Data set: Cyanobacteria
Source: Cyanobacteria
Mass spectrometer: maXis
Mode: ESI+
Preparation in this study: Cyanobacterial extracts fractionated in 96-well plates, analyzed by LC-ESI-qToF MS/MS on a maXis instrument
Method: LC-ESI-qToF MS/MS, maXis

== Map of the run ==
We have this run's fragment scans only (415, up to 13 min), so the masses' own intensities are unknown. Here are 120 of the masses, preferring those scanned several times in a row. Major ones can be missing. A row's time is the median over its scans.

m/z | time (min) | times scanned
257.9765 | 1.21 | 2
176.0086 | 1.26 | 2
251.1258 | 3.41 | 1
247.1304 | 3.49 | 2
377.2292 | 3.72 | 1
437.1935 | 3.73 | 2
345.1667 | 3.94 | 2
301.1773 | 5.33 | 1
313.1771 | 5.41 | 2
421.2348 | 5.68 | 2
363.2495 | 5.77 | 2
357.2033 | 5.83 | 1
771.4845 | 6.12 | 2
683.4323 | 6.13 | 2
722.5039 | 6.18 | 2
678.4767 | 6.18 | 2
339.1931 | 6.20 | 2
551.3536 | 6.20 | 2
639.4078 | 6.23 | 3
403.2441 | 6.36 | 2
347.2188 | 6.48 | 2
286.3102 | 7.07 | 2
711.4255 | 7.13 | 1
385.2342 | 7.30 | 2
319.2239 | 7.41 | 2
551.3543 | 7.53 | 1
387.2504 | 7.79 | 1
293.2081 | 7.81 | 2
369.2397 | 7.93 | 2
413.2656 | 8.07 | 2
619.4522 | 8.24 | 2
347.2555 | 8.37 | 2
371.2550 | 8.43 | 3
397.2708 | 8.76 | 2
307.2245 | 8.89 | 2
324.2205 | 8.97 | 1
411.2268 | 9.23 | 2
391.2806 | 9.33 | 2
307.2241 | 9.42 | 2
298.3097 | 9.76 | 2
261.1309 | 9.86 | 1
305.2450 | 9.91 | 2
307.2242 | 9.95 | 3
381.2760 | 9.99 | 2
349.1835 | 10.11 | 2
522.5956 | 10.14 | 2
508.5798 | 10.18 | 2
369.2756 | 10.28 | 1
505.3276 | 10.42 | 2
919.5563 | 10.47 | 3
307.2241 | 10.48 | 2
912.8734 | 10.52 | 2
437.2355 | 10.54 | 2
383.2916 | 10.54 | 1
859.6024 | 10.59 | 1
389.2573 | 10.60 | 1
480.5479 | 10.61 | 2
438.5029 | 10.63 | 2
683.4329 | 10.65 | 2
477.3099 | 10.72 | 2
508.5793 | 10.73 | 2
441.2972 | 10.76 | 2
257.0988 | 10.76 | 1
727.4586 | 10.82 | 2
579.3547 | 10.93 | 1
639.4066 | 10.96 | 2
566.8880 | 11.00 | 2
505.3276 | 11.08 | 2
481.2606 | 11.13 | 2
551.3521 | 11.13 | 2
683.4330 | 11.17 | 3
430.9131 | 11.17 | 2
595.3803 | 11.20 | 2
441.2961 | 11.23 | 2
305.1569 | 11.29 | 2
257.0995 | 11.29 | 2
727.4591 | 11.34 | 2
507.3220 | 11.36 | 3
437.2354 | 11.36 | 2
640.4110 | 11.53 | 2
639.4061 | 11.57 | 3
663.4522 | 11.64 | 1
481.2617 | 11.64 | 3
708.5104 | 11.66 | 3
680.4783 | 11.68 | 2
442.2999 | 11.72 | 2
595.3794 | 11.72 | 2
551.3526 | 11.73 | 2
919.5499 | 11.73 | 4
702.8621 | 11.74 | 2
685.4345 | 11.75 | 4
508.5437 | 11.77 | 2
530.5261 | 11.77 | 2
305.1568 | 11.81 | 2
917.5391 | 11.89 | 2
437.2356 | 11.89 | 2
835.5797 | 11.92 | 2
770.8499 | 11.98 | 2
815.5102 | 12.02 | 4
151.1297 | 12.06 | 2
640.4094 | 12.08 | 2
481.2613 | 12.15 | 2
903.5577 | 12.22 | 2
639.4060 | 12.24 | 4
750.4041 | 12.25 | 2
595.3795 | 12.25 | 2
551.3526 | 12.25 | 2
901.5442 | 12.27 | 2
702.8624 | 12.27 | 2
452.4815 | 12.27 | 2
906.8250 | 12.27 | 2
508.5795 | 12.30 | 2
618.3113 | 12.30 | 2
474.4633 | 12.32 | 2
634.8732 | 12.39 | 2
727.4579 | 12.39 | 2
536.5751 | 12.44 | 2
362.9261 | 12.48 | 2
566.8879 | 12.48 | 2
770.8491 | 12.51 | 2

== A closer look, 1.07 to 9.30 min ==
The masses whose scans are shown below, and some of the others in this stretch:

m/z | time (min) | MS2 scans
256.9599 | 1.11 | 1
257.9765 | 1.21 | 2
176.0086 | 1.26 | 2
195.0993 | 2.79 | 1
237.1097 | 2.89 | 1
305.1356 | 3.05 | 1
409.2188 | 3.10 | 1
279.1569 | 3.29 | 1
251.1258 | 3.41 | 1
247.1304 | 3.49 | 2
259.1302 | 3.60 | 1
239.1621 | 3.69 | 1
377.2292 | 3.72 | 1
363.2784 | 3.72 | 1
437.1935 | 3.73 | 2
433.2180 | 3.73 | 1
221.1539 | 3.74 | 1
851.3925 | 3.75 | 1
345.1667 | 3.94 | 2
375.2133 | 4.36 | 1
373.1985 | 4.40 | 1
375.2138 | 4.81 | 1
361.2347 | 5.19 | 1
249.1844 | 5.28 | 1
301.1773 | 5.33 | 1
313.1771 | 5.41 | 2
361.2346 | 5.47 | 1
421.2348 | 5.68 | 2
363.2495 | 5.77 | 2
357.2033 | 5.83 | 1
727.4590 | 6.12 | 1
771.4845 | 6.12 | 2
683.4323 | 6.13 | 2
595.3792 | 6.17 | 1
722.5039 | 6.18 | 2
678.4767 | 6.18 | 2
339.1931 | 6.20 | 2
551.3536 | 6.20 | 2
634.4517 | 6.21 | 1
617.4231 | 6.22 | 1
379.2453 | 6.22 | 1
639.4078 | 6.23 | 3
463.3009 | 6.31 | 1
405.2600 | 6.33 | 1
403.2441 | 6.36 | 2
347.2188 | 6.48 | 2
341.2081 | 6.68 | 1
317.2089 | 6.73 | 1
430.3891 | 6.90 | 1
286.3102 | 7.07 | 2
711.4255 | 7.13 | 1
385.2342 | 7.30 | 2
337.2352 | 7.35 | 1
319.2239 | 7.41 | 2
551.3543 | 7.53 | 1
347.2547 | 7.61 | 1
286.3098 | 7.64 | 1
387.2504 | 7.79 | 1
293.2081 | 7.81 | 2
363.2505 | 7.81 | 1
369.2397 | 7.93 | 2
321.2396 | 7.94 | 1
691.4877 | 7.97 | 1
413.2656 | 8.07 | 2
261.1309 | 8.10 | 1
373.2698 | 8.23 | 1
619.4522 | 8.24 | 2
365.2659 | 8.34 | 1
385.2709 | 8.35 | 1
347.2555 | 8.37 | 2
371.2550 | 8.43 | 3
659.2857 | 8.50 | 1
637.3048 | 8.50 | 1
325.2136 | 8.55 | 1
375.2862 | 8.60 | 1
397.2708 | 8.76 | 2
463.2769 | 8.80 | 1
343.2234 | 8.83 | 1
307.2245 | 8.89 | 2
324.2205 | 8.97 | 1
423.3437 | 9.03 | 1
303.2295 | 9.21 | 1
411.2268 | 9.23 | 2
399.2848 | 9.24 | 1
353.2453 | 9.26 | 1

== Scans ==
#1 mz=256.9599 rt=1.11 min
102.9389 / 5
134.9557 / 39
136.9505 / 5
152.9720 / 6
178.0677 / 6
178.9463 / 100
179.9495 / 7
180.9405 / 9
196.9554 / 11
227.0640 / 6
Likely inorganic or metal-containing ion. A better scan would help confirm this.

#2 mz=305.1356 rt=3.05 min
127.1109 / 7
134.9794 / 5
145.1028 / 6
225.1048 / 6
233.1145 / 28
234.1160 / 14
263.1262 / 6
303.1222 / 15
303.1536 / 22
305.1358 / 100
Best ion formula, uncertain: C15H22NaO5+.

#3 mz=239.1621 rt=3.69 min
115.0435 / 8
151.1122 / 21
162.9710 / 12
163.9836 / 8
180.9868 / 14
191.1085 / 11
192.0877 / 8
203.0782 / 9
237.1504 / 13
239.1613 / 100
Best ion formula, uncertain: C14H23O3+. Another ion of the same compound would help confirm this.

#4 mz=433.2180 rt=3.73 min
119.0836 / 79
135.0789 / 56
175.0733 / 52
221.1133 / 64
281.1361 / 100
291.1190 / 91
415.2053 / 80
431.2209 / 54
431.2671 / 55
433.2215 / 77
Best ion formula, uncertain: C22H34NaO7+. A better scan would help confirm this.
Peak assignments:
221.1133 C11H18NaO3+
291.1190 C14H20NaO5+
415.2053 C22H32NaO6+
433.2215 C22H34NaO7+ (precursor)

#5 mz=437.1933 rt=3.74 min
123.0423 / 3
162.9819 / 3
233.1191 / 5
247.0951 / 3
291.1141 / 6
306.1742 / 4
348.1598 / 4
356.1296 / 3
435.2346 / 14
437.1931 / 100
Best ion formula, uncertain: C24H30NaO6+. Another ion of the same compound would help confirm this.

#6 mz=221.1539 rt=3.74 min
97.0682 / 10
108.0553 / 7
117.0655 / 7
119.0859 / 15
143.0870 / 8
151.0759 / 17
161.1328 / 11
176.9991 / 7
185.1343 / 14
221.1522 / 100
Composition C14H21O2+; not identified further.
Peak assignments:
119.0859 C9H11+
143.0870 C11H11+
151.0759 C9H11O2+
161.1328 C12H17+
185.1343 C14H17+
221.1522 C14H21O2+ (precursor)

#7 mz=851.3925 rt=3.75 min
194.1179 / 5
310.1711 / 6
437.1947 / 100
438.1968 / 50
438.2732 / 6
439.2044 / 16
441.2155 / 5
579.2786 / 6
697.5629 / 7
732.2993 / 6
Best ion formula, uncertain: C48H60NaO12+. A better scan would help confirm this.

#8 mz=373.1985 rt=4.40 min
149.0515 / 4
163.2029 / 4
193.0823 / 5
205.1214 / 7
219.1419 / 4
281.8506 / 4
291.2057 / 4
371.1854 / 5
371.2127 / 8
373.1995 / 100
Best ion formula, uncertain: C20H30NaO5+.

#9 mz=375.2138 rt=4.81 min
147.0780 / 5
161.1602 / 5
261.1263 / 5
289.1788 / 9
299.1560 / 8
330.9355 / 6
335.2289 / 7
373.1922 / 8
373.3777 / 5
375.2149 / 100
Best ion formula, uncertain: C20H32NaO5+.

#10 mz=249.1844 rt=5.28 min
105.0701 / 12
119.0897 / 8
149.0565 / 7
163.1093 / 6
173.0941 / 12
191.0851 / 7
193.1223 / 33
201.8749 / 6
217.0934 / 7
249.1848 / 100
Best ion formula, uncertain: C16H25O2+.

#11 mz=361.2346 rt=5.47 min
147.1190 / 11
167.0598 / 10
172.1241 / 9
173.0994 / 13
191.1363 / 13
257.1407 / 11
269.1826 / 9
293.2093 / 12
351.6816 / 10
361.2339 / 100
Best ion formula, uncertain: C22H33O4+. A better scan would help confirm this.

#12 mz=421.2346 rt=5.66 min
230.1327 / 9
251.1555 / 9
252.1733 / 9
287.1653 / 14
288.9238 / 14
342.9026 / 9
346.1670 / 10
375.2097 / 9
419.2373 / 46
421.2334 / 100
Best ion formula, uncertain: C18H39NaO7P+. A better scan would help confirm this.

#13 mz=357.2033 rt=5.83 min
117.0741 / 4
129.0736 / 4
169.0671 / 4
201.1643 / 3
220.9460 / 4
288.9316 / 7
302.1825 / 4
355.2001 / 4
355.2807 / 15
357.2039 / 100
Best ion formula, uncertain: C20H30NaO4+.

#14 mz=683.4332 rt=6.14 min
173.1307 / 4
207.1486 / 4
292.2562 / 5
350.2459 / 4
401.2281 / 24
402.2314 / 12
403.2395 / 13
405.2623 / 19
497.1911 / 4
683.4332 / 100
Best ion formula, uncertain: C35H64NaO11+. Another ion of the same compound would help confirm this.

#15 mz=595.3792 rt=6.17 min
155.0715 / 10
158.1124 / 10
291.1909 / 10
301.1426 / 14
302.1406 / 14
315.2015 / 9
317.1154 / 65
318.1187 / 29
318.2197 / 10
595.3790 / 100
Best ion formula, uncertain: C31H56NaO9+. Another ion of the same compound would help confirm this.
Peak assignments:
155.0715 C8H11O3+
291.1909 C16H28NaO3+
595.3790 C31H56NaO9+ (precursor)

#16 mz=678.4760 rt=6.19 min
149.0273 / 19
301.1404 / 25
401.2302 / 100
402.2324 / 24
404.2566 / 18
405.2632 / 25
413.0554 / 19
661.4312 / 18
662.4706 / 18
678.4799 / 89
Best ion formula, uncertain: C35H68NO11+. A better scan would help confirm this. Much of the strong signal is not assigned to this ion.

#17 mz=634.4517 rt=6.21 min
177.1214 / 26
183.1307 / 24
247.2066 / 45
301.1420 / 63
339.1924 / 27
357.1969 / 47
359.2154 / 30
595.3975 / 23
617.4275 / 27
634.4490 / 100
Best ion formula, uncertain: C33H64NO10+. A better scan would help confirm this.

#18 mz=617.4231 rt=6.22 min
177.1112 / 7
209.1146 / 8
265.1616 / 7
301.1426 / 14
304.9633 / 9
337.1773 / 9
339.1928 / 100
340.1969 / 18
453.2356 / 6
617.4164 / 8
[M+H]+ of C33H60O10; a weak lead is Nonoxynol-9, CCCCCCCCCc1ccc(OCCOCCOCCOCCOCCOCCOCCOCCOCCO)cc1 or something close to it. A better scan would help confirm this.
Peak assignments:
177.1112 C8H17O4+
301.1426 C18H21O4+
337.1773 C22H25O3+
339.1928 C22H27O3+
Structure candidates for C33H60O10 [M+H]+, most likely first:
0.31 Nonoxynol-9, CCCCCCCCCc1ccc(OCCOCCOCCOCCOCCOCCOCCOCCOCCO)cc1
0.05 CCC(C)CC(C)(CC)c1ccc(OCCOCCOCCOCCOCCOCCOCCOCCOCCO)cc1
0.64 none of these

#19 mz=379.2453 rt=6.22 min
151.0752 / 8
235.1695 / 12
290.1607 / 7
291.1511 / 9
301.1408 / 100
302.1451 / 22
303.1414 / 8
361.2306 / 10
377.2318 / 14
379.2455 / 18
Best ion formula, uncertain: C22H35O5+. Another ion of the same compound would help confirm this. Much of the strong signal is not assigned to this ion.

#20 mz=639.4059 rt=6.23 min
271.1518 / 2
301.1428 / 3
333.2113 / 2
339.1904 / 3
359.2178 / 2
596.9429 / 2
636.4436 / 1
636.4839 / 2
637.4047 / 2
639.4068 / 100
Comes out with scan 18, and the two masses fit one molecule, C33H60O10, as [M+H]+ there and [M+Na]+ here. The ion is then C33H60NaO10+.

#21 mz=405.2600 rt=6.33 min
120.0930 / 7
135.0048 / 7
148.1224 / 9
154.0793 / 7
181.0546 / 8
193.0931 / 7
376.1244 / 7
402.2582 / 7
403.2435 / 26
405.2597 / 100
Best ion formula, uncertain: C24H37O5+. A better scan would help confirm this.

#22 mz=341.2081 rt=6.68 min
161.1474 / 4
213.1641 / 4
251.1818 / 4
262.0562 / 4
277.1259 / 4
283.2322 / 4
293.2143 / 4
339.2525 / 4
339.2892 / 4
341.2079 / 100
Composition C20H30NaO3+; not identified further. Another ion of the same compound would help confirm this.

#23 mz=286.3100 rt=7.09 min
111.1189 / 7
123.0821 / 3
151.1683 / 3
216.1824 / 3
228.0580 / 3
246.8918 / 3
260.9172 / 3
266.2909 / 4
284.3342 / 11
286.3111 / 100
Best ion formula, uncertain: C18H40NO+. A better scan would help confirm this.

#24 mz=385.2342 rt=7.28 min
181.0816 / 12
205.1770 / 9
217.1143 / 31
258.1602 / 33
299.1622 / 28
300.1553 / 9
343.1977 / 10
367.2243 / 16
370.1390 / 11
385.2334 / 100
Best ion formula, uncertain: C22H34NaO4+. A better scan would help confirm this.

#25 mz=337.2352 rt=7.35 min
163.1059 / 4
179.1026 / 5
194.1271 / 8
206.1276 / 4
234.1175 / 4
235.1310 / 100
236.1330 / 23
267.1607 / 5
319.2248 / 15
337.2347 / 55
Tentatively the lipid FA 18:1;O2 (C18H34O4, [M+Na]+).
Peak assignments:
179.1026 C9H16NaO2+
235.1310 C12H20NaO3+
319.2248 C18H32NaO3+
337.2347 C18H34NaO4+ (precursor)

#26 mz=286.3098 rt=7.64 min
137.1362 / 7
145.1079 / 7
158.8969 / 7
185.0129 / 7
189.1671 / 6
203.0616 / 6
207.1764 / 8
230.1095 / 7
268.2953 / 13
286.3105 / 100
Best ion formula, uncertain: C18H40NO+. A better scan would help confirm this.

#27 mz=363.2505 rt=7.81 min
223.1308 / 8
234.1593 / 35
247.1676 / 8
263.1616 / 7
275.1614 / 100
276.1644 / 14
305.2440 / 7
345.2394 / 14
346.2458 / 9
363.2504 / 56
Ion C20H36NaO4+, likely [M+Na]+ of C20H36O4; structure open.
Peak assignments:
247.1676 C14H24NaO2+
263.1616 C14H24NaO3+
275.1614 C15H24NaO3+
345.2394 C20H34NaO3+
363.2504 C20H36NaO4+ (precursor)

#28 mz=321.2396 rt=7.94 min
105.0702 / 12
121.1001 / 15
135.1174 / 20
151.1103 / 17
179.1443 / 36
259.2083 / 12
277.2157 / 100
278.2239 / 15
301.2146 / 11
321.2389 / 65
Best ion formula, uncertain: C20H33O3+.
Peak assignments:
105.0702 C8H9+
121.1001 C9H13+
135.1174 C10H15+
151.1103 C10H15O+
179.1443 C12H19O+
259.2083 C18H27O+
277.2157 C18H29O2+
321.2389 C20H33O3+ (precursor)

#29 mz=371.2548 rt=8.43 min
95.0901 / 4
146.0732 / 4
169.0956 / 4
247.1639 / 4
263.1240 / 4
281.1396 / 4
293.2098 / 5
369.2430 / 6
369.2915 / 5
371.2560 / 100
Best ion formula, uncertain: C22H36NaO3+. Another ion of the same compound would help confirm this.

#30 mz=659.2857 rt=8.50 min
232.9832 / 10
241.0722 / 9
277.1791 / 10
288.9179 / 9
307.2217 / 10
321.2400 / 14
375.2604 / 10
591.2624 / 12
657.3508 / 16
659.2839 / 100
Best ion formula, uncertain: C33H50NaO8P2+. Another ion of the same compound would help confirm this.

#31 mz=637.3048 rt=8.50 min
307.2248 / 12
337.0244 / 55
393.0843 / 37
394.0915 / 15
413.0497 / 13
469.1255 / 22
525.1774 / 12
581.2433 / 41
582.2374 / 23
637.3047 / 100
Best ion formula, uncertain: C33H51O8P2+. A better scan would help confirm this.
Peak assignments:
307.2248 C19H31O3+
393.0843 C15H23O8P2+
525.1774 C25H35O8P2+
581.2433 C29H43O8P2+
637.3047 C33H51O8P2+ (precursor)
Structure candidates for C33H50O8P2 [M+H]+, most likely first:
0.30 CC(C)(C)c1ccc(OP2(=O)OCC3(CO2)COP(=O)(Oc2ccc(C(C)(C)C)cc2C(C)(C)C)OC3)c(C(C)(C)C)c1
0.70 none of these

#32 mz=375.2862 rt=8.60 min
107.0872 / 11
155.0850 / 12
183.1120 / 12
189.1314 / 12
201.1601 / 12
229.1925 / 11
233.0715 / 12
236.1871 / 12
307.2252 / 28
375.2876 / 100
Best ion formula, uncertain: C22H40NaO3+. Another ion of the same compound would help confirm this.

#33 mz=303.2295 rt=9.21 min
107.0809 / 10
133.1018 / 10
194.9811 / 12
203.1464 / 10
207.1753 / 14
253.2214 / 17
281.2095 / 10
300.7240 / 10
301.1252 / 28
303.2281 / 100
Best ion formula, uncertain: C20H31O2+. A better scan would help confirm this.

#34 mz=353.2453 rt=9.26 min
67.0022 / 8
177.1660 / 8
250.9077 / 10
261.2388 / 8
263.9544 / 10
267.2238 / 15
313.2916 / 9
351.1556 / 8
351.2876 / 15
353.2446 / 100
Composition C22H34NaO2+; not identified further. Another ion of the same compound would help confirm this.

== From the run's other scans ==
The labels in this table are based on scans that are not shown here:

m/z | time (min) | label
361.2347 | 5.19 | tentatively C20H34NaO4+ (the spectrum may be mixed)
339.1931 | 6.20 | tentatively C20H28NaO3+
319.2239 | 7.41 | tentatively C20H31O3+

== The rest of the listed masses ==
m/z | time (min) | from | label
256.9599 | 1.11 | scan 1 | probably an inorganic or metal-containing ion
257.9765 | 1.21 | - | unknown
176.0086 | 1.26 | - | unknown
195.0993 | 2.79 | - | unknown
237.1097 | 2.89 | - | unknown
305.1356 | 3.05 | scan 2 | tentatively C15H22NaO5+
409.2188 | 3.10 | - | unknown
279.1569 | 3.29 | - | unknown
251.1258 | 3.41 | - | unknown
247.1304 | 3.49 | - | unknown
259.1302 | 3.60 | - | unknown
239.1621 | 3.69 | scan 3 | tentatively C14H23O3+
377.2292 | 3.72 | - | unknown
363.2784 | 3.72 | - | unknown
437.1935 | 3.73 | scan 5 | tentatively C24H30NaO6+
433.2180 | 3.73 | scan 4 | tentatively C22H34NaO7+
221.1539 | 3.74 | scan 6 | C14H21O2+
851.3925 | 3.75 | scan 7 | tentatively C48H60NaO12+
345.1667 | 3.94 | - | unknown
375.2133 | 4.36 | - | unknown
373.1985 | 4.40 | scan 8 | tentatively C20H30NaO5+
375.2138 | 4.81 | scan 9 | tentatively C20H32NaO5+
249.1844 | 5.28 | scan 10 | tentatively C16H25O2+
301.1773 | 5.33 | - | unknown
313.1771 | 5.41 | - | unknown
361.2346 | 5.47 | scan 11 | tentatively C22H33O4+
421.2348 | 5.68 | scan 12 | tentatively C18H39NaO7P+
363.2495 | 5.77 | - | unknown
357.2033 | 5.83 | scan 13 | tentatively C20H30NaO4+
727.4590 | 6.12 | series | probably a PEG-type polymer or detergent, in a series 44.026 Da apart in neutral mass
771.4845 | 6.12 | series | probably a PEG-type polymer or detergent, in a series 44.026 Da apart in neutral mass
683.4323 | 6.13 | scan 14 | tentatively C35H64NaO11+, in a PEG-type series, so probably a contaminant
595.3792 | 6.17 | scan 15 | tentatively C31H56NaO9+, in a PEG-type series, so probably a contaminant
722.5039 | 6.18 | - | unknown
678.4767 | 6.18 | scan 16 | tentatively C35H68NO11+ (the spectrum may be mixed)
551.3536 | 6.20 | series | probably a PEG-type polymer or detergent, in a series 44.026 Da apart in neutral mass
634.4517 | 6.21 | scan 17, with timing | probably [M+NH4]+ of the molecule that gives 617.4231 (tentatively Nonoxynol-9 or an isomer), usually a lab contaminant
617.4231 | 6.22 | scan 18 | tentatively Nonoxynol-9 or an isomer, C33H60O10 [M+H]+, usually a lab contaminant
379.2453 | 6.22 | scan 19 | tentatively C22H35O5+ (the spectrum may be mixed)
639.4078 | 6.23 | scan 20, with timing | probably [M+Na]+ of the molecule that gives 617.4231 (tentatively Nonoxynol-9 or an isomer), usually a lab contaminant
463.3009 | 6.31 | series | probably a PEG-type polymer or detergent, in a series 44.026 Da apart in neutral mass
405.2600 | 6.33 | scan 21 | tentatively C24H37O5+
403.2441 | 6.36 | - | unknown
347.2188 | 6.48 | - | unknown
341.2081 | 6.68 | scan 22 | probably C20H30NaO3+
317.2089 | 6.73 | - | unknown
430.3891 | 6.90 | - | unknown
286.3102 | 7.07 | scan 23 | tentatively C18H40NO+
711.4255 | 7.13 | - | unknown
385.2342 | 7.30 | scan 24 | tentatively C22H34NaO4+
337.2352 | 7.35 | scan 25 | tentatively FA 18:1;O2, C18H34O4 [M+Na]+
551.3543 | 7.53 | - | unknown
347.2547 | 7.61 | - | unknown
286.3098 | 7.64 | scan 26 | tentatively C18H40NO+
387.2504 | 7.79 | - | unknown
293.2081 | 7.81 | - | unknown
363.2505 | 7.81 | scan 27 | probably C20H36O4 [M+Na]+
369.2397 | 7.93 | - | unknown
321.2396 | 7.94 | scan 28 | tentatively C20H33O3+
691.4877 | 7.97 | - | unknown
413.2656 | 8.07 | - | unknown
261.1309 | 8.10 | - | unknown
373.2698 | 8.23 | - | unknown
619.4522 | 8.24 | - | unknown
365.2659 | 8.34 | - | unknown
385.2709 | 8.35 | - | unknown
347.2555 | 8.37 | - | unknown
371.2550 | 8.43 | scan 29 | tentatively C22H36NaO3+
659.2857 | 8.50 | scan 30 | tentatively C33H50NaO8P2+
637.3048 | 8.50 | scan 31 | tentatively C33H51O8P2+
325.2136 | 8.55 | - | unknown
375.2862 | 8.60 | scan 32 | tentatively C22H40NaO3+
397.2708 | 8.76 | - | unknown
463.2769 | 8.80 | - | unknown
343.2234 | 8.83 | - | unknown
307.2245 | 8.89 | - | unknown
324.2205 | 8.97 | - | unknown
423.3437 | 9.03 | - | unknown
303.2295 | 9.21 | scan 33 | tentatively C20H31O2+
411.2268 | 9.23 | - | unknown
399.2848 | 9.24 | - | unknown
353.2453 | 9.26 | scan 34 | probably C22H34NaO2+

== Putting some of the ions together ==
- At 6.22 min, 3 masses probably come from one molecule, tentatively Nonoxynol-9 or an isomer (C33H60O10), usually a lab contaminant: 617.4231 [M+H]+, 639.4078 [M+Na]+ and 634.4517 [M+NH4]+.